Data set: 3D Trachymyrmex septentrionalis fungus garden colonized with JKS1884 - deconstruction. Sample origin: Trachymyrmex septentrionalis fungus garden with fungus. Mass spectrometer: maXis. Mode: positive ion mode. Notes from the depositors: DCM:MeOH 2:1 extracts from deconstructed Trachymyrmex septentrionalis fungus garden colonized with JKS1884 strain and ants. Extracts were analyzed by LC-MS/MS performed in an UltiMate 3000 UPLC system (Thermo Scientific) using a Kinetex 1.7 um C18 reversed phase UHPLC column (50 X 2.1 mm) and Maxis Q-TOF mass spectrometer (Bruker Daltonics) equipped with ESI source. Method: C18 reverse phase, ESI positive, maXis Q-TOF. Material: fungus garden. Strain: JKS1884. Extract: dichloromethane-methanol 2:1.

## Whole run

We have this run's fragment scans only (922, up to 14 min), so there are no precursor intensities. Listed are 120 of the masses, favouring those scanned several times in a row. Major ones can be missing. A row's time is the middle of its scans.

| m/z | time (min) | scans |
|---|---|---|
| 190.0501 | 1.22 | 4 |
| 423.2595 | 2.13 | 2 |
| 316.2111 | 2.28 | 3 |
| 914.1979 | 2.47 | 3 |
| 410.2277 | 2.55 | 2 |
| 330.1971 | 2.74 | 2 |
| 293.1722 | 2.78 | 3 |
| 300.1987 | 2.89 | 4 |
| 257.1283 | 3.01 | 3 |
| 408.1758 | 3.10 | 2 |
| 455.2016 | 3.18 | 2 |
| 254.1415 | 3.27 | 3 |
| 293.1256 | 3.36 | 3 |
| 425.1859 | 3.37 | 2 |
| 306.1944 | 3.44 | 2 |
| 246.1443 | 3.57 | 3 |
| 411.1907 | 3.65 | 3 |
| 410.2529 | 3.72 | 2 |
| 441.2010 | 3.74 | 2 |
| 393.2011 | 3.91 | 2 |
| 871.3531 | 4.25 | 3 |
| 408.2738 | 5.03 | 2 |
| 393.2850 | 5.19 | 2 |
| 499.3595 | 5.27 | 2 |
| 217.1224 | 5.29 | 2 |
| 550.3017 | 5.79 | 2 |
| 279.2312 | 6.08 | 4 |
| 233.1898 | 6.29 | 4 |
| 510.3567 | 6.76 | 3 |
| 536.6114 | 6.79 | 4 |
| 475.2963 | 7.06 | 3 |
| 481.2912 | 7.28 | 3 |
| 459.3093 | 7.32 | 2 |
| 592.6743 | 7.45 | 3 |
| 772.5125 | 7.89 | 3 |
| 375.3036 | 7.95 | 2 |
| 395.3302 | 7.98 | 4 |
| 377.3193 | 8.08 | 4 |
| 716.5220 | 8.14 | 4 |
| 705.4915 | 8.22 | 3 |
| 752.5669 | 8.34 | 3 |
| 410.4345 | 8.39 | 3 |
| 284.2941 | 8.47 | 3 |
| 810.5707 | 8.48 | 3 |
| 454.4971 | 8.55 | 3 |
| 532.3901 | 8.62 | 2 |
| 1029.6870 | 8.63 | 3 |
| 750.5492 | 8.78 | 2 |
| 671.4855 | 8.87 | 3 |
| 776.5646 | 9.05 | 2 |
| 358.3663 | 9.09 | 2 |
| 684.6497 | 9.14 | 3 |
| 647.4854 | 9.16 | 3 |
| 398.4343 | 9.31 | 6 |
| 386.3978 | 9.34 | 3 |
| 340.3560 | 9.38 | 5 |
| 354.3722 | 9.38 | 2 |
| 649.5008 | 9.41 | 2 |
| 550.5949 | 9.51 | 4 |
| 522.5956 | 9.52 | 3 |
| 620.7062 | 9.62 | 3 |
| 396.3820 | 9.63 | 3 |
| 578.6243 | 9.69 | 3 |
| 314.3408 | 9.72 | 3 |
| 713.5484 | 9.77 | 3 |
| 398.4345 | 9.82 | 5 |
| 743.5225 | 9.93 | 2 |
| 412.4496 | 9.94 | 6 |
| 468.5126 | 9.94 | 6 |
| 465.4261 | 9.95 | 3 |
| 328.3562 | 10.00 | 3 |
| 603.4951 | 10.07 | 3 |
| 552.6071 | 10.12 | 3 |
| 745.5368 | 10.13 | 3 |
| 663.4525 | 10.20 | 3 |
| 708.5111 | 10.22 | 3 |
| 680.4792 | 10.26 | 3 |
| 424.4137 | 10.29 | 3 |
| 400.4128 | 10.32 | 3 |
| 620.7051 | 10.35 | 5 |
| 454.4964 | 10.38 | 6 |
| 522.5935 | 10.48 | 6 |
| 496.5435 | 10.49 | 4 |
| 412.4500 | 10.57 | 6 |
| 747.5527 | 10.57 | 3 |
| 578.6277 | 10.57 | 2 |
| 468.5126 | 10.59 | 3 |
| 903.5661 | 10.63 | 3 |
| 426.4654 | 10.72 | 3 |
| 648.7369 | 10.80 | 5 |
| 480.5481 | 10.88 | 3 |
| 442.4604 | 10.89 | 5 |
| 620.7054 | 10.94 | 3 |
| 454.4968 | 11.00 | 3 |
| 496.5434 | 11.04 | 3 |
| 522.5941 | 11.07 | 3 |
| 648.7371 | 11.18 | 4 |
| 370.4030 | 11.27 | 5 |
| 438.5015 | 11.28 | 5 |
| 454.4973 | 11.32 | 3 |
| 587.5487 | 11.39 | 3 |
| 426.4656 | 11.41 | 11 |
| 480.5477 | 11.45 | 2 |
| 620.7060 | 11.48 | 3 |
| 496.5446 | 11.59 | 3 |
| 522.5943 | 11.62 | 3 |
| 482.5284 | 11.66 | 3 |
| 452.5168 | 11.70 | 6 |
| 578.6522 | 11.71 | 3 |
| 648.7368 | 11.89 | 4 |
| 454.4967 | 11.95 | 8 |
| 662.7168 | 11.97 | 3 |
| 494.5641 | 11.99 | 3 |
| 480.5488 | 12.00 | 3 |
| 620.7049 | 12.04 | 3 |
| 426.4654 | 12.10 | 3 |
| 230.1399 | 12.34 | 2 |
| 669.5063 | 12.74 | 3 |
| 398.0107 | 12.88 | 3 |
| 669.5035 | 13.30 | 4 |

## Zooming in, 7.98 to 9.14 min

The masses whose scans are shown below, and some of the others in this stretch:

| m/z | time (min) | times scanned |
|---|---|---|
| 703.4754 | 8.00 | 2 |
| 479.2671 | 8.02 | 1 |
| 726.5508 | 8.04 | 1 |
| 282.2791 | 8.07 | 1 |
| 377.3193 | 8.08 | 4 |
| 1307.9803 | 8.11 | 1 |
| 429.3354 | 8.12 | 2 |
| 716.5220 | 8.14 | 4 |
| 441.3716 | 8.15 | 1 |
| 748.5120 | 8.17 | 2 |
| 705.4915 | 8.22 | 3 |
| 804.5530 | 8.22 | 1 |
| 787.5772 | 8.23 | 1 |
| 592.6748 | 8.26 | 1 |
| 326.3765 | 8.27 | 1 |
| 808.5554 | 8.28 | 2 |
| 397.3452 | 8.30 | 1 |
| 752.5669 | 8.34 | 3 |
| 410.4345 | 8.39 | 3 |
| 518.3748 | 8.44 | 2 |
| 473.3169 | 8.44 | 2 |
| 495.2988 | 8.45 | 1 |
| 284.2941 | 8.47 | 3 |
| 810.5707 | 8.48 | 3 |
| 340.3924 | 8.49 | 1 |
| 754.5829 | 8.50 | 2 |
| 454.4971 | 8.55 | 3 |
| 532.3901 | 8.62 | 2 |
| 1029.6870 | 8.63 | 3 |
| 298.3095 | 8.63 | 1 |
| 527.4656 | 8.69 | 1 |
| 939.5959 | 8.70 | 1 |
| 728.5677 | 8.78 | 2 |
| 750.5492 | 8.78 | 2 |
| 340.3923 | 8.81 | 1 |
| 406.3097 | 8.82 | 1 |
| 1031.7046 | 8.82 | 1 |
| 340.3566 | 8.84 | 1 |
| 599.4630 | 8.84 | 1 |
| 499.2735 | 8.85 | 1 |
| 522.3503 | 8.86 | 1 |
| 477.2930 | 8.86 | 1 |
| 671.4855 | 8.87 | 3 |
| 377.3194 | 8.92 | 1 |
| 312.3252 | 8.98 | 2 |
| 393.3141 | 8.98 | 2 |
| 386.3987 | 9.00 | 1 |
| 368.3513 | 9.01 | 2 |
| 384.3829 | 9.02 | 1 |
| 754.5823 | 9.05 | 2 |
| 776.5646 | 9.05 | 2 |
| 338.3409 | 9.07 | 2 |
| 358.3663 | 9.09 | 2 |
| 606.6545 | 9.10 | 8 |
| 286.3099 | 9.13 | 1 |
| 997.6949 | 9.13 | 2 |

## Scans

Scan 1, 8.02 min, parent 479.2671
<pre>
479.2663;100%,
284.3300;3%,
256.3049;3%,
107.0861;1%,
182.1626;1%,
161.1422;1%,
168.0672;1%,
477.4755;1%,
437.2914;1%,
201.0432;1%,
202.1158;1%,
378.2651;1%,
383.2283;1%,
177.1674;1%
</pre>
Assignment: Ion formula probably C28H41NaO3P+. This ion alone may not settle the call.

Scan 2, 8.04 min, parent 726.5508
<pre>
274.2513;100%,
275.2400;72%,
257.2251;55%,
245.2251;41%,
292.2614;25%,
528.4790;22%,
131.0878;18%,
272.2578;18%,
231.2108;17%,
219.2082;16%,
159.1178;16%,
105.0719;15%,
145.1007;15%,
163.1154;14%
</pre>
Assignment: Likely formula C41H75NO9 ([M+H]+, ion C41H76NO9+).

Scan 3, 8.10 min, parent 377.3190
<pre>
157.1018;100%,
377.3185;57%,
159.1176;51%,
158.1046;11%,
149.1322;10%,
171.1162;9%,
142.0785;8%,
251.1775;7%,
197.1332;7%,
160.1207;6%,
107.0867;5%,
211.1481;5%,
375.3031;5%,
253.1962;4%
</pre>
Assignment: Ion formula probably C28H41+.
Peaks: m/z 377.3185 C28H41+ (precursor) | m/z 253.1962 C19H25+ | m/z 211.1481 C16H19+ | m/z 197.1332 C15H17+ | m/z 171.1162 C13H15+ | m/z 159.1176 C12H15+ | m/z 157.1018 C12H13+ | m/z 149.1322 C11H17+ | m/z 107.0867 C8H11+

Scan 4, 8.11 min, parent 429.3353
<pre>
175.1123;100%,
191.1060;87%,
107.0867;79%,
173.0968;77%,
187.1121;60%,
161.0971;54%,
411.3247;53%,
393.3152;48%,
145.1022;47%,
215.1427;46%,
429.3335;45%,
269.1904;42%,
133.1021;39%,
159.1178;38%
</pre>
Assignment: Likely formula C28H44O3 ([M+H]+, ion C28H45O3+).
Ranked candidates for C28H44O3 [M+H]+: Ergosterol peroxide, CC(C)C(C)C=CC(C)C1CCC2C1(C)CCC1C23C=CC2(CC(O)CCC12C)OO3 (31%) | CC(C)CC=CC(C)C1CCC2C1(C)CCC1C23C=CC2(CC(C)(O)CCC12C)OO3 (9%) | CC(C)C(C)C=CC(C)C1CCC2(C)C1CCC1C3(C)CCC(O)CC34C=CC12OO4 (4%) | none of these (56%)
Peaks: m/z 429.3335 C28H45O3+ (precursor) | m/z 411.3247 C28H43O2+ loss of H2O | m/z 393.3152 C28H41O+ loss of 2 H2O | m/z 269.1904 C19H25O+ | m/z 215.1427 C15H19O+ | m/z 191.1060 C12H15O2+ | m/z 187.1121 C13H15O+ | m/z 175.1123 C12H15O+ | m/z 173.0968 C12H13O+ | m/z 161.0971 C11H13O+ | m/z 159.1178 C12H15+ | m/z 145.1022 C11H13+ | m/z 133.1021 C10H13+ | m/z 107.0867 C8H11+

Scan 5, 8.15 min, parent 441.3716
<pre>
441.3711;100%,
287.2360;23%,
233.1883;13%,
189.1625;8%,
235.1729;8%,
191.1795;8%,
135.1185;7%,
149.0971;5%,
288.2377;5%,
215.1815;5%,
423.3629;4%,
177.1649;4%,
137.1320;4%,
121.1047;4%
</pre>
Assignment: Composition C30H49O2+; not identified further. This scan alone may not settle the call.

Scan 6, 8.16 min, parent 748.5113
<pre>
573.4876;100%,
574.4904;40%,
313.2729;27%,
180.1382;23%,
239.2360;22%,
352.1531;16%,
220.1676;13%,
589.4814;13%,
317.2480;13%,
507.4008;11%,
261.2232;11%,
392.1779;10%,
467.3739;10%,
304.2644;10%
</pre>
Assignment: Likely formula C39H74NO10P ([M+H]+, ion C39H75NO10P+).
Peaks: m/z 589.4814 C37H65O5+ | m/z 573.4876 C37H65O4+ | m/z 467.3739 C28H51O5+ | m/z 317.2480 C21H33O2+ | m/z 313.2729 C19H37O3+ | m/z 304.2644 C20H34NO+ | m/z 261.2232 C18H29O+ | m/z 180.1382 C11H18NO+

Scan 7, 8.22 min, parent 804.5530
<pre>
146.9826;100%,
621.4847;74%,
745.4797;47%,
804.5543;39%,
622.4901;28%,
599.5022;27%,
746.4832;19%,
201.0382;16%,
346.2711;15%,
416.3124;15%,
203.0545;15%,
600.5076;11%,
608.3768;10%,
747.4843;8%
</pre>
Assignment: Ion formula probably C44H80NNaO8P+.
Peaks: m/z 804.5543 C44H80NNaO8P+ (precursor) | m/z 745.4797 C41H71NaO8P+ loss of C3H9N | m/z 416.3124 C24H43NNaO3+ | m/z 346.2711 C20H37NNaO2+ | m/z 146.9826 C2H5NaO4P+

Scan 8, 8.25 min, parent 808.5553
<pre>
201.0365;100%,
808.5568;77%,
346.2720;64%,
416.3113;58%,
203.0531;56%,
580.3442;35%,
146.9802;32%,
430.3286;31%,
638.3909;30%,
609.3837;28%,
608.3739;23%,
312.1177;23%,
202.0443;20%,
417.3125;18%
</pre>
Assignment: Tentatively the lipid HexCer 37:3;O5 (C43H79NO11, [M+Na]+).
Peaks: m/z 638.3909 C32H57NNaO10+ | m/z 609.3837 C31H56NNaO9+• | m/z 580.3442 C29H51NNaO9+ | m/z 430.3286 C25H45NNaO3+ | m/z 346.2720 C20H37NNaO2+ | m/z 203.0531 C6H12NaO6+ | m/z 201.0365 C6H10NaO6+ | m/z 146.9802 C3HNO6+•

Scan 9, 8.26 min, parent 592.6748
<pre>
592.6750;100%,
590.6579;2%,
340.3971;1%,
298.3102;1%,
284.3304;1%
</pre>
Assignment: Composition C41H86N+; not identified further.

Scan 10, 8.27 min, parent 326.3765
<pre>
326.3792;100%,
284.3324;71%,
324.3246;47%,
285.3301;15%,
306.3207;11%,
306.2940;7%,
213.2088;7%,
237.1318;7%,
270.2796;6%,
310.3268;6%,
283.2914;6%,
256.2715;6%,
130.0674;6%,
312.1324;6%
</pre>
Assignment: Composition C22H48N+; not identified further. This scan alone may not settle the call.

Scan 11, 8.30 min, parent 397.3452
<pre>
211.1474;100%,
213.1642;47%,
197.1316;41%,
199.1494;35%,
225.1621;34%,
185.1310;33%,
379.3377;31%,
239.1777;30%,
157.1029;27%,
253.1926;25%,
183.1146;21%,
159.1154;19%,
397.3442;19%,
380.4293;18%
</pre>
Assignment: Ion formula probably C28H45O+. This ion alone may not settle the call.

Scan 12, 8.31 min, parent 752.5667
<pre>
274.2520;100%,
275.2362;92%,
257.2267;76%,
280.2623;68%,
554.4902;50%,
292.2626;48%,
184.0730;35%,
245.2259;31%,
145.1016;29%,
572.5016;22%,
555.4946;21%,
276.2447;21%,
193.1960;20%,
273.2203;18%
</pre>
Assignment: Low-mass fragments fit 145.1016 C11H13+. No confident formula. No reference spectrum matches.

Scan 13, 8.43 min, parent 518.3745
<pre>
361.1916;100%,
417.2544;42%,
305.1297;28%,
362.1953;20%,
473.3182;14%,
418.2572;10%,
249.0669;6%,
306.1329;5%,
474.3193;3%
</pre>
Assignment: Neutral losses: C2H7N to 473.3182. Candidate ion formulas, none certain: C31H53NO3P+ 0.11. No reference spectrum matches.

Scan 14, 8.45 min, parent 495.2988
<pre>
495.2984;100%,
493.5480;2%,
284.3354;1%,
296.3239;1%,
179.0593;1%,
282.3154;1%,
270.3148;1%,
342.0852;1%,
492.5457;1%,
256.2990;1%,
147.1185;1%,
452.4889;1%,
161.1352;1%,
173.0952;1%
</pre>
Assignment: Composition C29H45NaO3P+; not identified further. This ion alone may not settle the call.

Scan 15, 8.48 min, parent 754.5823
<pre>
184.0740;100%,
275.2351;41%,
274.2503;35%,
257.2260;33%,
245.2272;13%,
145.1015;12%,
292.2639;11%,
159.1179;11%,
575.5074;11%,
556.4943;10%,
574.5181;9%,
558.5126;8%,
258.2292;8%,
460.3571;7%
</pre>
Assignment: Low-mass fragments fit 159.1179 C12H15+, 145.1015 C11H13+. No confident formula. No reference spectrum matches.

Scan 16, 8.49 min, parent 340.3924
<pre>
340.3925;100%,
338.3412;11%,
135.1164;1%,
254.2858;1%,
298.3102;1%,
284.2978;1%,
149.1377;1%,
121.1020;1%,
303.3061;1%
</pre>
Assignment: Low-mass fragments fit 135.1164 C10H15+, 121.1020 C9H13+. No confident formula. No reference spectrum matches.

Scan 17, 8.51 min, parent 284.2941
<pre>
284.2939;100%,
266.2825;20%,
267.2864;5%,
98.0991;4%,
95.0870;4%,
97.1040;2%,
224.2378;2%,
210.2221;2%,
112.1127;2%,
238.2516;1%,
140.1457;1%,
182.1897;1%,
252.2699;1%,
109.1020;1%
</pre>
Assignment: Composition C18H38NO+; not identified further.

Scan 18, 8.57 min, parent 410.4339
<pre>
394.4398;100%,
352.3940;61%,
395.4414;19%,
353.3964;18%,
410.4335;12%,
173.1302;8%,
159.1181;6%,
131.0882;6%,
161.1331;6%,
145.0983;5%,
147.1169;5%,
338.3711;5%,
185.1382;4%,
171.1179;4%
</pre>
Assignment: Ion formula probably C27H56NO+.

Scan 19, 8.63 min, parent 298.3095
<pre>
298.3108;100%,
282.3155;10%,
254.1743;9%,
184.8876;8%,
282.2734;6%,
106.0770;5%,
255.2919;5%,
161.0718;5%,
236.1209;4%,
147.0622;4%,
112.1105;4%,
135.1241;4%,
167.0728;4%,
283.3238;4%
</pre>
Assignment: Likely formula C19H39NO ([M+H]+, ion C19H40NO+).

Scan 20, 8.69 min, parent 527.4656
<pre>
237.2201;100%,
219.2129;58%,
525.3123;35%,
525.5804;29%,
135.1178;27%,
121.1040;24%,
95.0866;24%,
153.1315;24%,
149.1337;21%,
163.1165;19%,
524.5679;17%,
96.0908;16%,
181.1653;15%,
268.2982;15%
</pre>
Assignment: Ion formula probably C32H63O5+.

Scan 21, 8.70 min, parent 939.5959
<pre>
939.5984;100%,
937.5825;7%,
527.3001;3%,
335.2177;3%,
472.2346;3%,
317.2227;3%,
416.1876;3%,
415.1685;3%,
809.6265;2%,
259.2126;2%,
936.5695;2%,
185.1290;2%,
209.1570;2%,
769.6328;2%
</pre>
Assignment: Ion formula probably C56H84NaO10+. This ion alone may not settle the call.

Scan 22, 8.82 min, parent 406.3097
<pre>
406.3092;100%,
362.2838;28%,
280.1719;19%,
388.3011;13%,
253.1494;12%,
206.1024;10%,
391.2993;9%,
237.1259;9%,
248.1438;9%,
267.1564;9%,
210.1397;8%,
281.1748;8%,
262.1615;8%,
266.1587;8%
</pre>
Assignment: Ion formula probably C28H40NO+.

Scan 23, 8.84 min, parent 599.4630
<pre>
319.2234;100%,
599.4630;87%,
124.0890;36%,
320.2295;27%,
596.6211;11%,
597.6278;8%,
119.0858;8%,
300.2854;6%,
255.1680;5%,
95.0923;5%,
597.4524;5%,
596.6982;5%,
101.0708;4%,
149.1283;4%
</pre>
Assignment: Likely formula C36H64O5 ([M+Na]+, ion C36H64NaO5+). This scan alone may not settle the call.
Peaks: m/z 599.4630 C36H64NaO5+ (precursor) | m/z 319.2234 C18H32NaO3+ | m/z 119.0858 C9H11+

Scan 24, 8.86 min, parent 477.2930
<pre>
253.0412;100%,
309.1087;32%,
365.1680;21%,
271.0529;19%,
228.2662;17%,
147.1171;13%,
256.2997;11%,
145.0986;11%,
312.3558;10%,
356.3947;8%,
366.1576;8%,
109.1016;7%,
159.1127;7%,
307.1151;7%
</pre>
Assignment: Low-mass fragments fit 147.1171 C11H15+, 109.1016 C8H13+. No confident formula. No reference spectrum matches.

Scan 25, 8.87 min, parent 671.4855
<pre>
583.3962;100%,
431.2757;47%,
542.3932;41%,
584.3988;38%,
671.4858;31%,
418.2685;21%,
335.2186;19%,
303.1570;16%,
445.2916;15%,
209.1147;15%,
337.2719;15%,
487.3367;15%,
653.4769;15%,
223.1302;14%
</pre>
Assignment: Neutral losses: H2O to 653.4769. Candidate ion formulas, none certain: C36H67N2O9+ 0.29. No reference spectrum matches.

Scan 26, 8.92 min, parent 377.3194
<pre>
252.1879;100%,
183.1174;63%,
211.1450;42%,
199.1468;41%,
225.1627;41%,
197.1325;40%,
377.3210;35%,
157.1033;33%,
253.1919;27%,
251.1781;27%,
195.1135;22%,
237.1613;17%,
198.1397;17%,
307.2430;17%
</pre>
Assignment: Composition C28H41+; not identified further.

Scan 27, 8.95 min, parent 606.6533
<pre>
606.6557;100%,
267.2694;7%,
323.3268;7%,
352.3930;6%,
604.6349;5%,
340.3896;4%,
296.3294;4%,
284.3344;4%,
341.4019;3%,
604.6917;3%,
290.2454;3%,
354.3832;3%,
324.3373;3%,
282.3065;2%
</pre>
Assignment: No confident formula. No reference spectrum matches.

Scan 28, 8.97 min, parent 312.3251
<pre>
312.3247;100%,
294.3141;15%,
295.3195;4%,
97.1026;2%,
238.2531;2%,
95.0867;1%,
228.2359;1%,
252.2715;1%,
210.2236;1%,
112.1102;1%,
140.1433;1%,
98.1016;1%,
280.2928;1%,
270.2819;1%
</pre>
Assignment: Composition C20H42NO+; not identified further. This scan alone may not settle the call.

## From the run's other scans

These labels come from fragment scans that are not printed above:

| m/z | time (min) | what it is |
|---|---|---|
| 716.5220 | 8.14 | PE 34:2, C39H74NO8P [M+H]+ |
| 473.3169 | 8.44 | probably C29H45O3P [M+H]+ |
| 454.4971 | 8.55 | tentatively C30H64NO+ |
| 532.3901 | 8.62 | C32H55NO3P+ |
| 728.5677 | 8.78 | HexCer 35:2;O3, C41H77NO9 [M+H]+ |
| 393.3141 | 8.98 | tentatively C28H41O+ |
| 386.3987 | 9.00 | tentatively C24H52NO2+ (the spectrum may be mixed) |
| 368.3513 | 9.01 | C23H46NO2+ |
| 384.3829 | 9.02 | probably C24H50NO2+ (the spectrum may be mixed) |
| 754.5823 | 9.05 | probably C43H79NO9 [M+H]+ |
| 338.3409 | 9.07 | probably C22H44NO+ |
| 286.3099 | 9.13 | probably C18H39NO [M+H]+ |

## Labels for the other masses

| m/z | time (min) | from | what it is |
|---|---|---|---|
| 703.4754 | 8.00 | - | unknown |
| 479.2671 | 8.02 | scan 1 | tentatively C28H41NaO3P+ |
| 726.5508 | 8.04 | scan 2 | probably C41H75NO9 [M+H]+ |
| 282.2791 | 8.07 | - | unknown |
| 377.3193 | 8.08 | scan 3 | tentatively C28H41+ |
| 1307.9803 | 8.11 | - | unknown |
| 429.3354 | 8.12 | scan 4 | probably C28H44O3 [M+H]+ |
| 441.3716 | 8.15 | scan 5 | probably C30H49O2+ |
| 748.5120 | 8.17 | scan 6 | probably C39H74NO10P [M+H]+ |
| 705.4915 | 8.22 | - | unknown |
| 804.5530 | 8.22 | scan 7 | tentatively C44H80NNaO8P+ |
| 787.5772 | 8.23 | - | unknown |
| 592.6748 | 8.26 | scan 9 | probably C41H86N+ |
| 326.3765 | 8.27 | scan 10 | probably C22H48N+ |
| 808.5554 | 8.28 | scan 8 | tentatively HexCer 37:3;O5, C43H79NO11 [M+Na]+ |
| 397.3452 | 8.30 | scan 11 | tentatively C28H45O+ |
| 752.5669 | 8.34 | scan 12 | unknown |
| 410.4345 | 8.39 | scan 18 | tentatively C27H56NO+ |
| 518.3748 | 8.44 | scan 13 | unknown |
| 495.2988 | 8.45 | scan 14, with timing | probably [M+Na]+ of the molecule that gives 473.3169 (C29H45O3P) |
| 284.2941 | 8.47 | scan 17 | probably C18H38NO+ |
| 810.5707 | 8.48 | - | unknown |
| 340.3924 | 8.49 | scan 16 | unknown |
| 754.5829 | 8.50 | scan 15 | unknown |
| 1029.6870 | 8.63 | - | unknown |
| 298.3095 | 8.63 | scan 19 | probably C19H39NO [M+H]+ |
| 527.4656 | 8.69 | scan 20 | tentatively C32H63O5+ |
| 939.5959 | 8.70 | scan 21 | tentatively C56H84NaO10+ |
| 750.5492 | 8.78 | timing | probably [M+Na]+ of the molecule that gives 728.5677 (HexCer 35:2;O3) |
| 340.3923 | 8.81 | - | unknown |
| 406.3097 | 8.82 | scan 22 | tentatively C28H40NO+ |
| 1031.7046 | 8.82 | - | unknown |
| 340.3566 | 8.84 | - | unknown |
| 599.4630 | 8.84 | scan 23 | probably C36H64O5 [M+Na]+ |
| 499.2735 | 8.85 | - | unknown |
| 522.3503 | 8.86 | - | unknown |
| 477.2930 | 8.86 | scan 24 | unknown |
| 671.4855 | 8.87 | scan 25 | unknown |
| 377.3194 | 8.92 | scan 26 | probably C28H41+ |
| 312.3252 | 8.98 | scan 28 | probably C20H42NO+ |
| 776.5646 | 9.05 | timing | probably [M+Na]+ of the molecule that gives 754.5823 (C43H79NO9) |
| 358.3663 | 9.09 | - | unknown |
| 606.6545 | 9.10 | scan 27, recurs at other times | unknown (perhaps background, or a peak's tail) |
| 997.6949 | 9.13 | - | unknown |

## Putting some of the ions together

- At 8.44 min, 2 masses probably come from one molecule, C29H45O3P: 473.3169 [M+H]+ and 495.2988 [M+Na]+.
- At 8.78 min, 2 masses probably come from one molecule, HexCer 35:2;O3 (C41H77NO9): 728.5677 [M+H]+ and 750.5492 [M+Na]+.
- At 9.05 min, 2 masses probably come from one molecule, C43H79NO9: 754.5823 [M+H]+ and 776.5646 [M+Na]+.